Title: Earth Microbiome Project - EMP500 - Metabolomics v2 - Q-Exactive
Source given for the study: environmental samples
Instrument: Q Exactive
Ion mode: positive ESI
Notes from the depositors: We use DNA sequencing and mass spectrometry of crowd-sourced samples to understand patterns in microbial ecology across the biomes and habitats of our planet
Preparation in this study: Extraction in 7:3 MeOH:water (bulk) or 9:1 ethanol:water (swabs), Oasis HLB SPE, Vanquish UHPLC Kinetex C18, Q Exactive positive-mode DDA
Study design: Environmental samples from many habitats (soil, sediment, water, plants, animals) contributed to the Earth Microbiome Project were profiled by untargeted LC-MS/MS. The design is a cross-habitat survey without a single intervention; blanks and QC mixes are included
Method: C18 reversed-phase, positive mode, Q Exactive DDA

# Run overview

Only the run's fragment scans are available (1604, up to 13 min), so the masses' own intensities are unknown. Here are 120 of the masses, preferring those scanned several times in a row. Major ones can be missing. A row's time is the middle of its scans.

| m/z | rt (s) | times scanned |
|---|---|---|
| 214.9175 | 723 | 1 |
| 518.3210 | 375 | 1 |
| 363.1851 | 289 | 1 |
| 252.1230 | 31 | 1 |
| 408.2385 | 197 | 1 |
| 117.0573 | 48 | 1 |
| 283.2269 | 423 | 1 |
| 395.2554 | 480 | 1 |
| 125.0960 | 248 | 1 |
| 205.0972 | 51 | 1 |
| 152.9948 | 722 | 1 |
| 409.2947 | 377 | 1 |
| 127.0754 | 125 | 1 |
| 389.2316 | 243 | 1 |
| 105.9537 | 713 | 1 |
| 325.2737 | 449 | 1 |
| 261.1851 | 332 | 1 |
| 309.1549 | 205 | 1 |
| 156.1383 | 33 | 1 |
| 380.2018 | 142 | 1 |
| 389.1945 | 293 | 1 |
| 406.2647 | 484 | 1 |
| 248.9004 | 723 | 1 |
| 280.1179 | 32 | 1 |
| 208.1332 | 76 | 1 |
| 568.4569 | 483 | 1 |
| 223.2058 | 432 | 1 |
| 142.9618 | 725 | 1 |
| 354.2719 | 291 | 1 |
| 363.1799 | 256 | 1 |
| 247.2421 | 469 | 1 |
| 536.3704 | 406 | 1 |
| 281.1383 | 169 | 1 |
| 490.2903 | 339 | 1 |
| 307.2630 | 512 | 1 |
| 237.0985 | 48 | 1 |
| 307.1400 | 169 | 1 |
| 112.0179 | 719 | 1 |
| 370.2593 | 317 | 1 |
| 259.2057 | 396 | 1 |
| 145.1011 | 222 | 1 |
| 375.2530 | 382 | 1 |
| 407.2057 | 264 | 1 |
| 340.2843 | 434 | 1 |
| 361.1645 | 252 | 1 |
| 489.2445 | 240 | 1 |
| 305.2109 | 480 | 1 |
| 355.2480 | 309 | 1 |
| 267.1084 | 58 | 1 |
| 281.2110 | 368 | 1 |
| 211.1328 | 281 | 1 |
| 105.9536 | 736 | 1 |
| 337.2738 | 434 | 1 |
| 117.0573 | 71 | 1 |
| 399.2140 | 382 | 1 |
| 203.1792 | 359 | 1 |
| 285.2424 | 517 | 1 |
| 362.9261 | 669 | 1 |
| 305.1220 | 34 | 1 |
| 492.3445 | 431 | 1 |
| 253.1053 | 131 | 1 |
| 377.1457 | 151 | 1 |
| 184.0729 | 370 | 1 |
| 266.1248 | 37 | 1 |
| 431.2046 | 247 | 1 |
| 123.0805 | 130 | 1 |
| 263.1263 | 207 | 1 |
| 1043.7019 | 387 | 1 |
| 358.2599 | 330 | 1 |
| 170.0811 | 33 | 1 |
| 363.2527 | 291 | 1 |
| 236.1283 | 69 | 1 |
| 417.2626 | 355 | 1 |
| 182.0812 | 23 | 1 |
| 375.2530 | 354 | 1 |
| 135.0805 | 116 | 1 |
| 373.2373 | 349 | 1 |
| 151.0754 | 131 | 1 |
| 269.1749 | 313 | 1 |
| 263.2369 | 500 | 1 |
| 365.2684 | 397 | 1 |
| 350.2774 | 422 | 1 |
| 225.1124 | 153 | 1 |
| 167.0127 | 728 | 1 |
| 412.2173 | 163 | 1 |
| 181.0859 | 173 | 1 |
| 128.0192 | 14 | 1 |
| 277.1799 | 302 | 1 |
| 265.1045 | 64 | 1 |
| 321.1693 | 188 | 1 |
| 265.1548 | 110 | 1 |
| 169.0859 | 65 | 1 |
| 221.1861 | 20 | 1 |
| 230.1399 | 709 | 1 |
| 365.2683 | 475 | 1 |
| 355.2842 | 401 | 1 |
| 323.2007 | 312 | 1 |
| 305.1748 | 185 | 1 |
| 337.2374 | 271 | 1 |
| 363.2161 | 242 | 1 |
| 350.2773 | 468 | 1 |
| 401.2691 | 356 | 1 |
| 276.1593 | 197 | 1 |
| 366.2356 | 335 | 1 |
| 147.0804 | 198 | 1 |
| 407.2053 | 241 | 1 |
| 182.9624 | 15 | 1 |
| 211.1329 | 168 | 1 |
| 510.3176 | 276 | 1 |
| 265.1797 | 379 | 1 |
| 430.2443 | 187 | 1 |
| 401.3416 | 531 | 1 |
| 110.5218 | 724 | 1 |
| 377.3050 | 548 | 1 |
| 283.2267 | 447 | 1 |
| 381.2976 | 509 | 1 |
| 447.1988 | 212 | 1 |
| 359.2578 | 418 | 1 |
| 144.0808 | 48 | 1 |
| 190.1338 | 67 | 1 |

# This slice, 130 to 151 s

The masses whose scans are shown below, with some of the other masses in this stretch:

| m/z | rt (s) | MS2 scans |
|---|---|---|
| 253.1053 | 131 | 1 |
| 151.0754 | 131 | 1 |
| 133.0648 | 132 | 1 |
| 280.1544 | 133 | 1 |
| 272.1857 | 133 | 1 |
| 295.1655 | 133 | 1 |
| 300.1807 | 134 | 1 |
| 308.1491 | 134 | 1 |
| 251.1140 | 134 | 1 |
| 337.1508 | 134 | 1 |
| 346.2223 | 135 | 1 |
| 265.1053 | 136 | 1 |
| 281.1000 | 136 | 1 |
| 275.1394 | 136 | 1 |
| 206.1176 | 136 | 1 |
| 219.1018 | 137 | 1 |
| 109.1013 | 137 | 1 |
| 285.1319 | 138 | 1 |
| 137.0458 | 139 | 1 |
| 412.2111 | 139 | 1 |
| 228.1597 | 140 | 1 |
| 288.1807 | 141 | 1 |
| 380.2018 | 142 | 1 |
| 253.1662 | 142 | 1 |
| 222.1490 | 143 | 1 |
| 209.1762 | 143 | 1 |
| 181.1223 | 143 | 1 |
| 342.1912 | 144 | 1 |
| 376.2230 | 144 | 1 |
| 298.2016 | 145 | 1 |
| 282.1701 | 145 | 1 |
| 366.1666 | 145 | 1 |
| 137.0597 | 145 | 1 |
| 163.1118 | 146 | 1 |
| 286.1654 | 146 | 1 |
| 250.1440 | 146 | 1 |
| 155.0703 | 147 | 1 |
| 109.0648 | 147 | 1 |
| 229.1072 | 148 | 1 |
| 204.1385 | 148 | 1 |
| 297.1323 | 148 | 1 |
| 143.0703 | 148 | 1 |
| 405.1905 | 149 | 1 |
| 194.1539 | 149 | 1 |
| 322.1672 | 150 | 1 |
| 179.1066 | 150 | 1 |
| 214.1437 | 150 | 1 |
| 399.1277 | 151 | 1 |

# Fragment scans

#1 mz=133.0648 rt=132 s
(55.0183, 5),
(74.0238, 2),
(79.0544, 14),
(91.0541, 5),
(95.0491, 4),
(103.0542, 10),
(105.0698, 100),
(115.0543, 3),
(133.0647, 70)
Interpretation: The ion is C9H9O+. (p = 1.00).
Peak formulas, by exact mass: 133.0647 precursor; 105.0698 C8H9+ loss of CO; 103.0542 C8H7+ loss of CH2O; 91.0541 C7H7+ loss of C2H2O; 79.0544 C6H7+ loss of C3H2O; 55.0183 C3H3O+ loss of C6H6

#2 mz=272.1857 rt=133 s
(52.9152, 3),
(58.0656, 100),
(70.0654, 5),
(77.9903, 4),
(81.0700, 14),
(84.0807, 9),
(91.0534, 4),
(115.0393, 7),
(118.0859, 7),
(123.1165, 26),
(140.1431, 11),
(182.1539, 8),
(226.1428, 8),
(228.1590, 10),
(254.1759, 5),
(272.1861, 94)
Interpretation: Ion C14H26NO4+, likely [M+H]+ of C14H25NO4; structure open. (p = 0.95).
Candidates for C14H25NO4 [M+H]+, with the chance of each: COC(=O)CCC(=O)OC1CC(C)(C)NC(C)(C)C1 25%; CC1(C)CC(OC(=O)CCCC(=O)O)CC(C)(C)N1 23%; CC(CC(=O)OC1CC(C)(C)NC(C)(C)C1)C(=O)O 4%; other 48%
Peak formulas, by exact mass: 272.1861 precursor; 254.1759 C14H24NO3+ loss of H2O; 228.1590 C12H22NO3+ loss of C2H4O; 226.1428 C12H20NO3+ loss of C2H6O; 182.1539 C11H20NO+ loss of C3H6O3; 140.1431 C9H18N+; 123.1165 C9H15+; 118.0859 C5H12NO2+; 115.0393 C5H7O3+; 84.0807 C5H10N+; 81.0700 C6H9+; 70.0654 C4H8N+; 58.0656 C3H8N+

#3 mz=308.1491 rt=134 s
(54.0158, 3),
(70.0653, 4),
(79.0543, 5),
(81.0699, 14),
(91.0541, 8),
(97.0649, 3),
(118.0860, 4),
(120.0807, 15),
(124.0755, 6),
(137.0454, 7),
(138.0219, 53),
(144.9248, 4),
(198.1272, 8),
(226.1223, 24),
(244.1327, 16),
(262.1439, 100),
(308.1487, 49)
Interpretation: Ion C16H22NO5+, likely [M+H]+ of C16H21NO5; structure open. (p = 0.71). Class: Carboxylic acids and derivatives.
Peak formulas, by exact mass: 308.1487 precursor; 262.1439 C15H20NO3+ loss of CH2O2; 244.1327 C15H18NO2+ loss of CH2O2 + H2O; 226.1223 C15H16NO+; 198.1272 C14H16N+; 137.0454 C4H9O5+; 124.0755 C7H10NO+; 120.0807 C8H10N+; 118.0860 C5H12NO2+; 91.0541 C7H7+; 81.0699 C6H9+; 79.0543 C6H7+

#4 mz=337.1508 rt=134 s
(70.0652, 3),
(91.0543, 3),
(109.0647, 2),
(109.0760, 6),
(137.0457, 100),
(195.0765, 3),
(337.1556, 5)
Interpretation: Ion C15H21N4O5+, likely [M+H]+ of C15H20N4O5; structure open. (p = 0.86).
Peak formulas, by exact mass: 137.0457 C5H5N4O+; 109.0760 C6H9N2+

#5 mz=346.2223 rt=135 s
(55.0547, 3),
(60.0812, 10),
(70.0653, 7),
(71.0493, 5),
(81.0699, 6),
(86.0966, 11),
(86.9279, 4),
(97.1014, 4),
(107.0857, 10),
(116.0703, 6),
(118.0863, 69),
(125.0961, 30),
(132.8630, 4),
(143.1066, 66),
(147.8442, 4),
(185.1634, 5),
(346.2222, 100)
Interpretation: Best ion formula, uncertain: C17H32NO6+. (p = 0.55).
Peak formulas, by exact mass: 346.2222 precursor; 143.1066 C8H15O2+; 125.0961 C8H13O+; 118.0863 C5H12NO2+; 116.0703 C5H10NO2+; 107.0857 C8H11+; 97.1014 C7H13+; 86.0966 C5H12N+; 81.0699 C6H9+; 71.0493 C4H7O+; 70.0653 C4H8N+; 60.0812 C3H10N+; 55.0547 C4H7+

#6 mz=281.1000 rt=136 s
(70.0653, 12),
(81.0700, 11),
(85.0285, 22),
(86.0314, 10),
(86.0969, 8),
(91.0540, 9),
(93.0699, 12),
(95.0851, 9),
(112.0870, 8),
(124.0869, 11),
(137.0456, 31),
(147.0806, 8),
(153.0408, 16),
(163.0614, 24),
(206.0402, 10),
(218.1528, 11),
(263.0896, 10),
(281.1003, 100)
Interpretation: Losses from the precursor: H2O to 263.0896. Fragments with one fitting formula: 137.0456 C5H5N4O+, 124.0869 C6H10N3+, 112.0870 C5H10N3+, 95.0851 C7H11+, 93.0699 C7H9+, 91.0540 C7H7+, 86.0969 C5H12N+, 85.0285 C4H5O2+, 81.0700 C6H9+, 70.0653 C4H8N+. Often a marker: 91.0540 (benzyl or tropylium), 86.0969 (leucine or isoleucine immonium), 70.0653 (proline immonium); isomers are possible.

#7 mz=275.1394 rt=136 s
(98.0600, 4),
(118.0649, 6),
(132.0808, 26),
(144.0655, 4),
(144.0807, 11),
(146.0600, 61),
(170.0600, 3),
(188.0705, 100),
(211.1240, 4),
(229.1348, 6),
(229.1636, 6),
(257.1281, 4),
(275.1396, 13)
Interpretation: Tentatively 3-(1H-indol-3-yl)-2-(2-methylpropanamido)propanoic acid, CC(C)C(=O)NC(Cc1c[nH]c2ccccc12)C(=O)O or a related isomer (C15H18N2O3, [M+H]+). (p = 0.52). Class: Indoles and derivatives.
Peak formulas, by exact mass: 275.1396 precursor; 188.0705 C11H10NO2+ loss of C4H9NO; 146.0600 C9H8NO+; 144.0807 C10H10N+; 132.0808 C9H10N+; 118.0649 C8H8N+

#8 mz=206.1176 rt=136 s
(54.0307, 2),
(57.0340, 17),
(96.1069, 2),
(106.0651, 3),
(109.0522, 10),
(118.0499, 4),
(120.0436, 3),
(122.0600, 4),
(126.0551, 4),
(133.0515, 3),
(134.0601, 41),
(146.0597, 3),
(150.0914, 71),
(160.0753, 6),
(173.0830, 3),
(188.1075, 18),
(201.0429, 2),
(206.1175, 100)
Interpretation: Ion C12H16NO2+, likely [M+H]+ of C12H15NO2; structure open. (p = 0.88).
Peak formulas, by exact mass: 206.1175 precursor; 188.1075 C12H14NO+ loss of H2O; 160.0753 C10H10NO+ loss of C2H6O; 150.0914 C9H12NO+ loss of C3H4O; 146.0597 C9H8NO+ loss of C3H8O; 134.0601 C8H8NO+ loss of C4H8O; 126.0551 C6H8NO2+ loss of C6H8; 122.0600 C7H8NO+ loss of C5H8O; 109.0522 C6H7NO+•; 106.0651 C7H8N+; 57.0340 C3H5O+

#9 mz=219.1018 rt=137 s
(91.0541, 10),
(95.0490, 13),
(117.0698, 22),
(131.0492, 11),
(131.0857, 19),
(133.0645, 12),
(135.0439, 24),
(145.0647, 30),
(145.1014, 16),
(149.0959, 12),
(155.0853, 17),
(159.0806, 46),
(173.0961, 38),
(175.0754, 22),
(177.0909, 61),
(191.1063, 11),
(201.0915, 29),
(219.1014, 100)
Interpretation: The ion is C13H15O3+. (p = 1.00).
Peak formulas, by exact mass: 219.1014 precursor; 201.0915 C13H13O2+ loss of H2O; 191.1063 C12H15O2+ loss of CO; 177.0909 C11H13O2+ loss of C2H2O; 175.0754 C11H11O2+ loss of C2H4O; 173.0961 C12H13O+ loss of CH2O2; 159.0806 C11H11O+ loss of C2H4O2; 155.0853 C12H11+ loss of CH2O2 + H2O; 149.0959 C10H13O+ loss of C3H2O2; 145.0647 C10H9O+ loss of C3H6O2; 135.0439 C8H7O2+ loss of C5H8O; 133.0645 C9H9O+ loss of C4H6O2; 131.0492 C9H7O+ loss of C4H8O2; 117.0698 C9H9+; 95.0490 C6H7O+; 91.0541 C7H7+

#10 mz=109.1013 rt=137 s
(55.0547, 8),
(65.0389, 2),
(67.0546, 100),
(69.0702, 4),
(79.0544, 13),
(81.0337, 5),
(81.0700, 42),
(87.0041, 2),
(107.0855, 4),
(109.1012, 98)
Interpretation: The ion is C8H13+. (p = 1.00).
Peak formulas, by exact mass: 109.1012 precursor; 81.0700 C6H9+ loss of C2H4; 79.0544 C6H7+ loss of C2H6; 69.0702 C5H9+ loss of C3H4; 67.0546 C5H7+ loss of C3H6; 55.0547 C4H7+ loss of C4H6

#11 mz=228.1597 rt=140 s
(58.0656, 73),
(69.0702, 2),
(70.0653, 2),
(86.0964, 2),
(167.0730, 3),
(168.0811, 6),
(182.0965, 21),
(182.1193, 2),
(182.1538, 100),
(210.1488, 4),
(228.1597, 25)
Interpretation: Ion C12H22NO3+, likely [M+H]+ of C12H21NO3; structure open. (p = 0.71). Class: Carboxylic acids and derivatives.
Peak formulas, by exact mass: 228.1597 precursor; 182.1538 C11H20NO+ loss of CH2O2; 58.0656 C3H8N+

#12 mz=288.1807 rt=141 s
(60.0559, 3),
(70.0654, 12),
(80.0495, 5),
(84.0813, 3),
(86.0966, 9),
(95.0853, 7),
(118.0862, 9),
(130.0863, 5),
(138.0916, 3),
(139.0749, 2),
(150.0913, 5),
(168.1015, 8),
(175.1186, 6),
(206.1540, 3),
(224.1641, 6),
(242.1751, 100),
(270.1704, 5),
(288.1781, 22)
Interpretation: Ion C14H26NO5+, likely [M+H]+ of C14H25NO5; structure open. (p = 0.98).
Peak formulas, by exact mass: 288.1781 precursor; 270.1704 C14H24NO4+ loss of H2O; 242.1751 C13H24NO3+ loss of CH2O2; 224.1641 C13H22NO2+ loss of CH2O2 + H2O; 168.1015 C9H14NO2+; 150.0913 C9H12NO+; 130.0863 C6H12NO2+; 118.0862 C5H12NO2+; 95.0853 C7H11+; 86.0966 C5H12N+; 80.0495 C5H6N+; 70.0654 C4H8N+

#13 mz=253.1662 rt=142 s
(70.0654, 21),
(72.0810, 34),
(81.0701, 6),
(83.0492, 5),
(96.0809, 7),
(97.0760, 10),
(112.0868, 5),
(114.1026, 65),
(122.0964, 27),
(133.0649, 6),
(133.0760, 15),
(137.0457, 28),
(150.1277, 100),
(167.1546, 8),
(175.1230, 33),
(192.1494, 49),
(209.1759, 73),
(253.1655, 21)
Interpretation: Best ion formula, uncertain: C12H21N4O2+. (p = 0.67).
Peak formulas, by exact mass: 253.1655 precursor; 209.1759 C11H21N4+ loss of CO2; 192.1494 C11H18N3+ loss of CH3NO2; 175.1230 C11H15N2+ loss of CH6N2O2; 167.1546 C10H19N2+ loss of C2H2N2O2; 150.1277 C10H16N+; 137.0457 C5H5N4O+; 133.0760 C8H9N2+; 133.0649 C9H9O+; 122.0964 C8H12N+; 114.1026 C5H12N3+; 112.0868 C5H10N3+; 97.0760 C5H9N2+; 96.0809 C6H10N+; 83.0492 C5H7O+; 81.0701 C6H9+; 72.0810 C4H10N+; 70.0654 C4H8N+

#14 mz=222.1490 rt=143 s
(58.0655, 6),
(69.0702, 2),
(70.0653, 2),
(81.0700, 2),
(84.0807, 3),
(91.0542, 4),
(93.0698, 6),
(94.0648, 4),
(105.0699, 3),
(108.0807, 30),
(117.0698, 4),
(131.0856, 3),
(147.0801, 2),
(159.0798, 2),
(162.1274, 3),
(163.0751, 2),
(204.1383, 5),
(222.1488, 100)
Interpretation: The ion is C13H20NO2+. (p = 0.97).
Peak formulas, by exact mass: 222.1488 precursor; 204.1383 C13H18NO+ loss of H2O; 163.0751 C10H11O2+ loss of C3H9N; 162.1274 C11H16N+ loss of C2H4O2; 159.0798 C11H11O+; 147.0801 C10H11O+ loss of C3H9NO; 117.0698 C9H9+; 108.0807 C7H10N+; 105.0699 C8H9+; 94.0648 C6H8N+; 93.0698 C7H9+; 91.0542 C7H7+; 84.0807 C5H10N+; 81.0700 C6H9+; 70.0653 C4H8N+; 69.0702 C5H9+; 58.0655 C3H8N+

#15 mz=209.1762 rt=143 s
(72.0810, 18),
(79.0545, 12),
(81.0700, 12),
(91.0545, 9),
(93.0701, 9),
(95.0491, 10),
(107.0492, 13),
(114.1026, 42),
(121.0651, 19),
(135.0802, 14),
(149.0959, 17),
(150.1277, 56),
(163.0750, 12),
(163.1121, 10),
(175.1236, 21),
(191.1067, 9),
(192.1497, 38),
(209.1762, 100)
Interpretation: Ion C11H21N4+, likely [M+H]+ of C11H20N4; structure open. (p = 0.74).
Peak formulas, by exact mass: 209.1762 precursor; 192.1497 C11H18N3+ loss of NH3; 150.1277 C10H16N+ loss of CH5N3; 114.1026 C5H12N3+ loss of C6H9N; 93.0701 C7H9+; 91.0545 C7H7+; 81.0700 C6H9+; 79.0545 C6H7+; 72.0810 C4H10N+

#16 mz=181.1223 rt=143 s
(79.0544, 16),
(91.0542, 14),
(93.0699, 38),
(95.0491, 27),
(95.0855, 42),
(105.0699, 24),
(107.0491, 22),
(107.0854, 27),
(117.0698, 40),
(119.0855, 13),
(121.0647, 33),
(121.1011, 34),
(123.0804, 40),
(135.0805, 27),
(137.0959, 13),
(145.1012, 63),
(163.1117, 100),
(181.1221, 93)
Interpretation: Ion C11H17O2+, likely [M+H]+ of C11H16O2; structure open. (p = 0.70).
Peak formulas, by exact mass: 181.1221 precursor; 163.1117 C11H15O+ loss of H2O; 137.0959 C9H13O+ loss of C2H4O; 123.0804 C8H11O+ loss of C3H6O; 121.0647 C8H9O+ loss of C3H8O; 119.0855 C9H11+ loss of C2H6O2; 117.0698 C9H9+; 107.0854 C8H11+ loss of C3H6O2; 107.0491 C7H7O+ loss of C4H10O; 105.0699 C8H9+ loss of C3H8O2; 95.0855 C7H11+ loss of C4H6O2; 95.0491 C6H7O+ loss of C5H10O; 93.0699 C7H9+ loss of C4H8O2; 91.0542 C7H7+ loss of C4H10O2; 79.0544 C6H7+

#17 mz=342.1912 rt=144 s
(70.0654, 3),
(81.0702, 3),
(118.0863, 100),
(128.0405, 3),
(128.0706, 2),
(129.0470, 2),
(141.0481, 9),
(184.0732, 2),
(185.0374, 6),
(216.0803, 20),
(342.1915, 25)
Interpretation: Candidate ion formulas, none certain: C17H28NO6+, score 0.56. Fragments with one fitting formula: 118.0863 C5H12NO2+.

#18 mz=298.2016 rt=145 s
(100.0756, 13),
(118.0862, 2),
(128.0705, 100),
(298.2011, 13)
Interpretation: Best ion formula, uncertain: C16H28NO4+. Another ion of the same compound would help confirm this. (p = 0.71).
Peak formulas, by exact mass: 298.2011 precursor; 128.0705 C6H10NO2+; 100.0756 C5H10NO+

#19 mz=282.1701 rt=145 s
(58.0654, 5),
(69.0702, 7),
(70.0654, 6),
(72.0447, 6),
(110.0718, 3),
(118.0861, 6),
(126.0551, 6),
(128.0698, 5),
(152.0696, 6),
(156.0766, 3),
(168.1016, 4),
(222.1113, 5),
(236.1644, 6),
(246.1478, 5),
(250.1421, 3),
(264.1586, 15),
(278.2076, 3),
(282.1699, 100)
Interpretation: The ion is C15H24NO4+. (p = 0.99).
Peak formulas, by exact mass: 282.1699 precursor; 264.1586 C15H22NO3+ loss of H2O; 236.1644 C14H22NO2+ loss of CH2O2; 168.1016 C9H14NO2+; 152.0696 C8H10NO2+; 128.0698 C6H10NO2+; 126.0551 C6H8NO2+; 118.0861 C5H12NO2+; 72.0447 C3H6NO+; 70.0654 C4H8N+; 69.0702 C5H9+; 58.0654 C3H8N+

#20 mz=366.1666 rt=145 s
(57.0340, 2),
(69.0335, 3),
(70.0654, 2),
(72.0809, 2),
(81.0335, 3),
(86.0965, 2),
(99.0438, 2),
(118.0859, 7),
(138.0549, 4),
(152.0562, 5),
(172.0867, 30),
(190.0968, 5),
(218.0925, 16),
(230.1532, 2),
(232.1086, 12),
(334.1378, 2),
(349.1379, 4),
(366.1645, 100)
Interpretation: Candidate ion formulas, none certain: C17H24N3O6+, score 0.49. Fragments with one fitting formula: 172.0867 C10H10N3+, 138.0549 C7H8NO2+, 118.0859 C5H12NO2+, 99.0438 C5H7O2+, 86.0965 C5H12N+, 81.0335 C5H5O+, 72.0809 C4H10N+, 70.0654 C4H8N+, 69.0335 C4H5O+, 57.0340 C3H5O+.

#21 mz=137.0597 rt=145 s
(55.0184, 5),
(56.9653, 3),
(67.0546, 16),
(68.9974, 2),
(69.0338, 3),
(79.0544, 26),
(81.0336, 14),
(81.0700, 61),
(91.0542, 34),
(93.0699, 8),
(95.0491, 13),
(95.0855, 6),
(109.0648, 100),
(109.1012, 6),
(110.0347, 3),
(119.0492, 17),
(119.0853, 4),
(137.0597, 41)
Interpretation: The ion is C8H9O2+. (p = 1.00).
Peak formulas, by exact mass: 137.0597 precursor; 119.0492 C8H7O+ loss of H2O; 109.0648 C7H9O+ loss of CO; 95.0491 C6H7O+ loss of C2H2O; 93.0699 C7H9+ loss of CO2; 91.0542 C7H7+ loss of CH2O2; 81.0700 C6H9+ loss of C2O2; 81.0336 C5H5O+ loss of C3H4O; 79.0544 C6H7+ loss of C2H2O2; 67.0546 C5H7+ loss of C3H2O2; 55.0184 C3H3O+ loss of C5H6O

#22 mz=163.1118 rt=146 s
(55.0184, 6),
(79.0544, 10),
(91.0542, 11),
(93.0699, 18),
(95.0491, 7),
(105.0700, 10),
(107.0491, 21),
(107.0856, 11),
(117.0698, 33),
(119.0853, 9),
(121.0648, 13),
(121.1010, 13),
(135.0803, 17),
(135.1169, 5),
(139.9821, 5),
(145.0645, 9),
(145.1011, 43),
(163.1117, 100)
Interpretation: Appears at about the same time as scan 16, and together they fit one molecule, C11H16O2, as [M+H]+ there and [M+H-H2O]+ here. So this ion is probably C11H15O+.
Peak formulas, by exact mass: 163.1117 precursor; 135.1169 C10H15+ loss of CO; 121.0648 C8H9O+ loss of C3H6; 119.0853 C9H11+ loss of C2H4O; 117.0698 C9H9+ loss of C2H6O; 107.0856 C8H11+ loss of C3H4O; 107.0491 C7H7O+ loss of C4H8; 105.0700 C8H9+ loss of C3H6O; 95.0491 C6H7O+ loss of C5H8; 93.0699 C7H9+ loss of C4H6O; 91.0542 C7H7+ loss of C4H8O; 79.0544 C6H7+ loss of C5H8O; 55.0184 C3H3O+

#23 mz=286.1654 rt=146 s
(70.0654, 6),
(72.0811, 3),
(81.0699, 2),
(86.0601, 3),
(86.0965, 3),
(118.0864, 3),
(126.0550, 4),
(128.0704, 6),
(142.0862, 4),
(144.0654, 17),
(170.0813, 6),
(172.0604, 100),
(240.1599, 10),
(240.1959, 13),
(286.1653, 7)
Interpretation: Ion C14H24NO5+, likely [M+H]+ of C14H23NO5; structure open. (p = 0.93).
Peak formulas, by exact mass: 286.1653 precursor; 240.1599 C13H22NO3+ loss of CH2O2; 172.0604 C7H10NO4+; 170.0813 C8H12NO3+; 144.0654 C6H10NO3+; 128.0704 C6H10NO2+; 126.0550 C6H8NO2+; 70.0654 C4H8N+

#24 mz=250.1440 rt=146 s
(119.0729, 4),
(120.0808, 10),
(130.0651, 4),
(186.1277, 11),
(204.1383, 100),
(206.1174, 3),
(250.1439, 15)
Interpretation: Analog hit: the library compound | CC(O)CNC(Cc1ccccc1)C(=O)O | [M+H]+ | delta +26.0157 | +C2H2. Formula C14H19NO3, [M+H]+. Suggests C2H2 more (two carbons and a double bond). Treat the relationship as a lead only.
Peak formulas, by exact mass: 250.1439 precursor; 206.1174 C12H16NO2+ loss of C2H4O; 204.1383 C13H18NO+ loss of CH2O2; 186.1277 C13H16N+ loss of CH2O2 + H2O; 120.0808 C8H10N+

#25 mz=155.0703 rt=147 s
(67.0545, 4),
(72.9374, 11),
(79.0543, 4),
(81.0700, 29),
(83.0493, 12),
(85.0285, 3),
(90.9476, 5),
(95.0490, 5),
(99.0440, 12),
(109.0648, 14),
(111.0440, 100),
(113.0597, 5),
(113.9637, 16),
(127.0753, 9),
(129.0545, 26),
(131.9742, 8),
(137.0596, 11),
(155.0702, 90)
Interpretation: The ion is C8H11O3+. (p = 1.00).
Peak formulas, by exact mass: 155.0702 precursor; 137.0596 C8H9O2+ loss of H2O; 129.0545 C6H9O3+ loss of C2H2; 127.0753 C7H11O2+ loss of CO; 113.0597 C6H9O2+ loss of C2H2O; 111.0440 C6H7O2+ loss of C2H4O; 109.0648 C7H9O+ loss of CH2O2; 99.0440 C5H7O2+ loss of C3H4O; 95.0490 C6H7O+ loss of C2H4O2; 83.0493 C5H7O+ loss of C3H4O2; 81.0700 C6H9+ loss of C2H2O3

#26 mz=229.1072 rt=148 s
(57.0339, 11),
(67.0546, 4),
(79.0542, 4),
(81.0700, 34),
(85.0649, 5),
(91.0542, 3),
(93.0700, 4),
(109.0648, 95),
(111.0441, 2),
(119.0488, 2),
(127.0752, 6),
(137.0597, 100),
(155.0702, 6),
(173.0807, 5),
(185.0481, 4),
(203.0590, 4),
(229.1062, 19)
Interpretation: Ion C11H17O5+, likely [M+H]+ of C11H16O5; structure open. (p = 0.82).
Peak formulas, by exact mass: 229.1062 precursor; 173.0807 C8H13O4+ loss of C3H4O; 155.0702 C8H11O3+ loss of C3H6O2; 137.0597 C8H9O2+ loss of C3H8O3; 127.0752 C7H11O2+; 109.0648 C7H9O+; 93.0700 C7H9+; 85.0649 C5H9O+; 81.0700 C6H9+; 79.0542 C6H7+; 57.0339 C3H5O+

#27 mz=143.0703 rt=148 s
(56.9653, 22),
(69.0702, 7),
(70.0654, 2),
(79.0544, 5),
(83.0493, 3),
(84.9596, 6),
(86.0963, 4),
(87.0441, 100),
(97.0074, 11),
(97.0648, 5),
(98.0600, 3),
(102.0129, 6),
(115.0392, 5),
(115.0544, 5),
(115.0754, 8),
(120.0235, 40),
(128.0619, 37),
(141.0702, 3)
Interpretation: Ion C7H11O3+, likely [M+H]+ of C7H10O3; structure open.

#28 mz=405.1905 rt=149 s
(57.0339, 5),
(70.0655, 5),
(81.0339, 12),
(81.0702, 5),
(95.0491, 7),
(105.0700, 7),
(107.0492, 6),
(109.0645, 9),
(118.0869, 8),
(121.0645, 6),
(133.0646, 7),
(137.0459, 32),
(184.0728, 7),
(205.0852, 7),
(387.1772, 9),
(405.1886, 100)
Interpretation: Fragments with one fitting formula: 137.0459 C5H5N4O+, 121.0645 C8H9O+, 109.0645 C7H9O+, 107.0492 C7H7O+, 105.0700 C8H9+, 95.0491 C6H7O+, 81.0702 C6H9+, 81.0339 C5H5O+, 70.0655 C4H8N+, 57.0339 C3H5O+. Often a marker: 70.0655 (proline immonium); isomers are possible.

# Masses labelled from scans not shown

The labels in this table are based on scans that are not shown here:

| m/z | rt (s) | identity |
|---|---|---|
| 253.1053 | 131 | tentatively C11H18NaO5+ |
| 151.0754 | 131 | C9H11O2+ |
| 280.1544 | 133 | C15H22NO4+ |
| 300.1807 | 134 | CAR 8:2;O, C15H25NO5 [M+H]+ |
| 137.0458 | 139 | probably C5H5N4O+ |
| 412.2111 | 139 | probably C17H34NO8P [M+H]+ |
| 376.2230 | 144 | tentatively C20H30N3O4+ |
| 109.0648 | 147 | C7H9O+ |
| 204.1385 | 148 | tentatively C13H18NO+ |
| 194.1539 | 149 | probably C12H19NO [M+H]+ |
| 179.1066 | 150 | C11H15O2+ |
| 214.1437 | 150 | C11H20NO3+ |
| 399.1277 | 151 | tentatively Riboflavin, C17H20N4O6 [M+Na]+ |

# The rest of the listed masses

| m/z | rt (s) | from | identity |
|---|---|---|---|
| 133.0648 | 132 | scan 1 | C9H9O+ |
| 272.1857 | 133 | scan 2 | probably C14H25NO4 [M+H]+ |
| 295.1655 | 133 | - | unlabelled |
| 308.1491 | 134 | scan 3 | probably C16H21NO5 [M+H]+ |
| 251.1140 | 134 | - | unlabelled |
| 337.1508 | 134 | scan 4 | probably C15H20N4O5 [M+H]+ |
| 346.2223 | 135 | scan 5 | tentatively C17H32NO6+ |
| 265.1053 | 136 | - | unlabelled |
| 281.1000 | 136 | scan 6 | unlabelled |
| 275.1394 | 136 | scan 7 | tentatively 3-(1H-indol-3-yl)-2-(2-methylpropanamido)propanoic acid or an isomer, C15H18N2O3 [M+H]+ |
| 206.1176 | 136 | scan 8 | probably C12H15NO2 [M+H]+ |
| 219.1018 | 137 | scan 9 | C13H15O3+ |
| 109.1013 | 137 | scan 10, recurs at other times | C8H13+ (perhaps background, or a peak's tail) |
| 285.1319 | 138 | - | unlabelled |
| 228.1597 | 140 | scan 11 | probably C12H21NO3 [M+H]+ |
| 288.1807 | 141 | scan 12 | probably C14H25NO5 [M+H]+ |
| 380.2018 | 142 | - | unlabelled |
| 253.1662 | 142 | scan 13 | tentatively C12H21N4O2+ |
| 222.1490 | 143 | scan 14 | C13H20NO2+ |
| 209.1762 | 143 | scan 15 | probably C11H20N4 [M+H]+ |
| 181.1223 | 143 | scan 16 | probably C11H16O2 [M+H]+ |
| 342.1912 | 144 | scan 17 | unlabelled |
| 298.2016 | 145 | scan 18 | tentatively C16H28NO4+ |
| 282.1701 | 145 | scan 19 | C15H24NO4+ |
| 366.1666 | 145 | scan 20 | unlabelled |
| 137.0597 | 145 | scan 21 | C8H9O2+ |
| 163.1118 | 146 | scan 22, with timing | probably [M+H-H2O]+ of the molecule that gives 181.1223 (C11H16O2) |
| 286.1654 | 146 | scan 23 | probably C14H23NO5 [M+H]+ |
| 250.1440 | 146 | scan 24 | probably C14H19NO3 [M+H]+ |
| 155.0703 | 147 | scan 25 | C8H11O3+ |
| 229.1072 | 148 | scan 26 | probably C11H16O5 [M+H]+ |
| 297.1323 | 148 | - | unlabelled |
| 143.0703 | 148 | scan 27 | probably C7H10O3 [M+H]+ |
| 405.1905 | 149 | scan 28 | unlabelled |
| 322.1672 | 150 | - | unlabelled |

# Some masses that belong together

- At 143 s, 2 masses probably come from one molecule, C11H16O2: 181.1223 [M+H]+ and 163.1118 [M+H-H2O]+.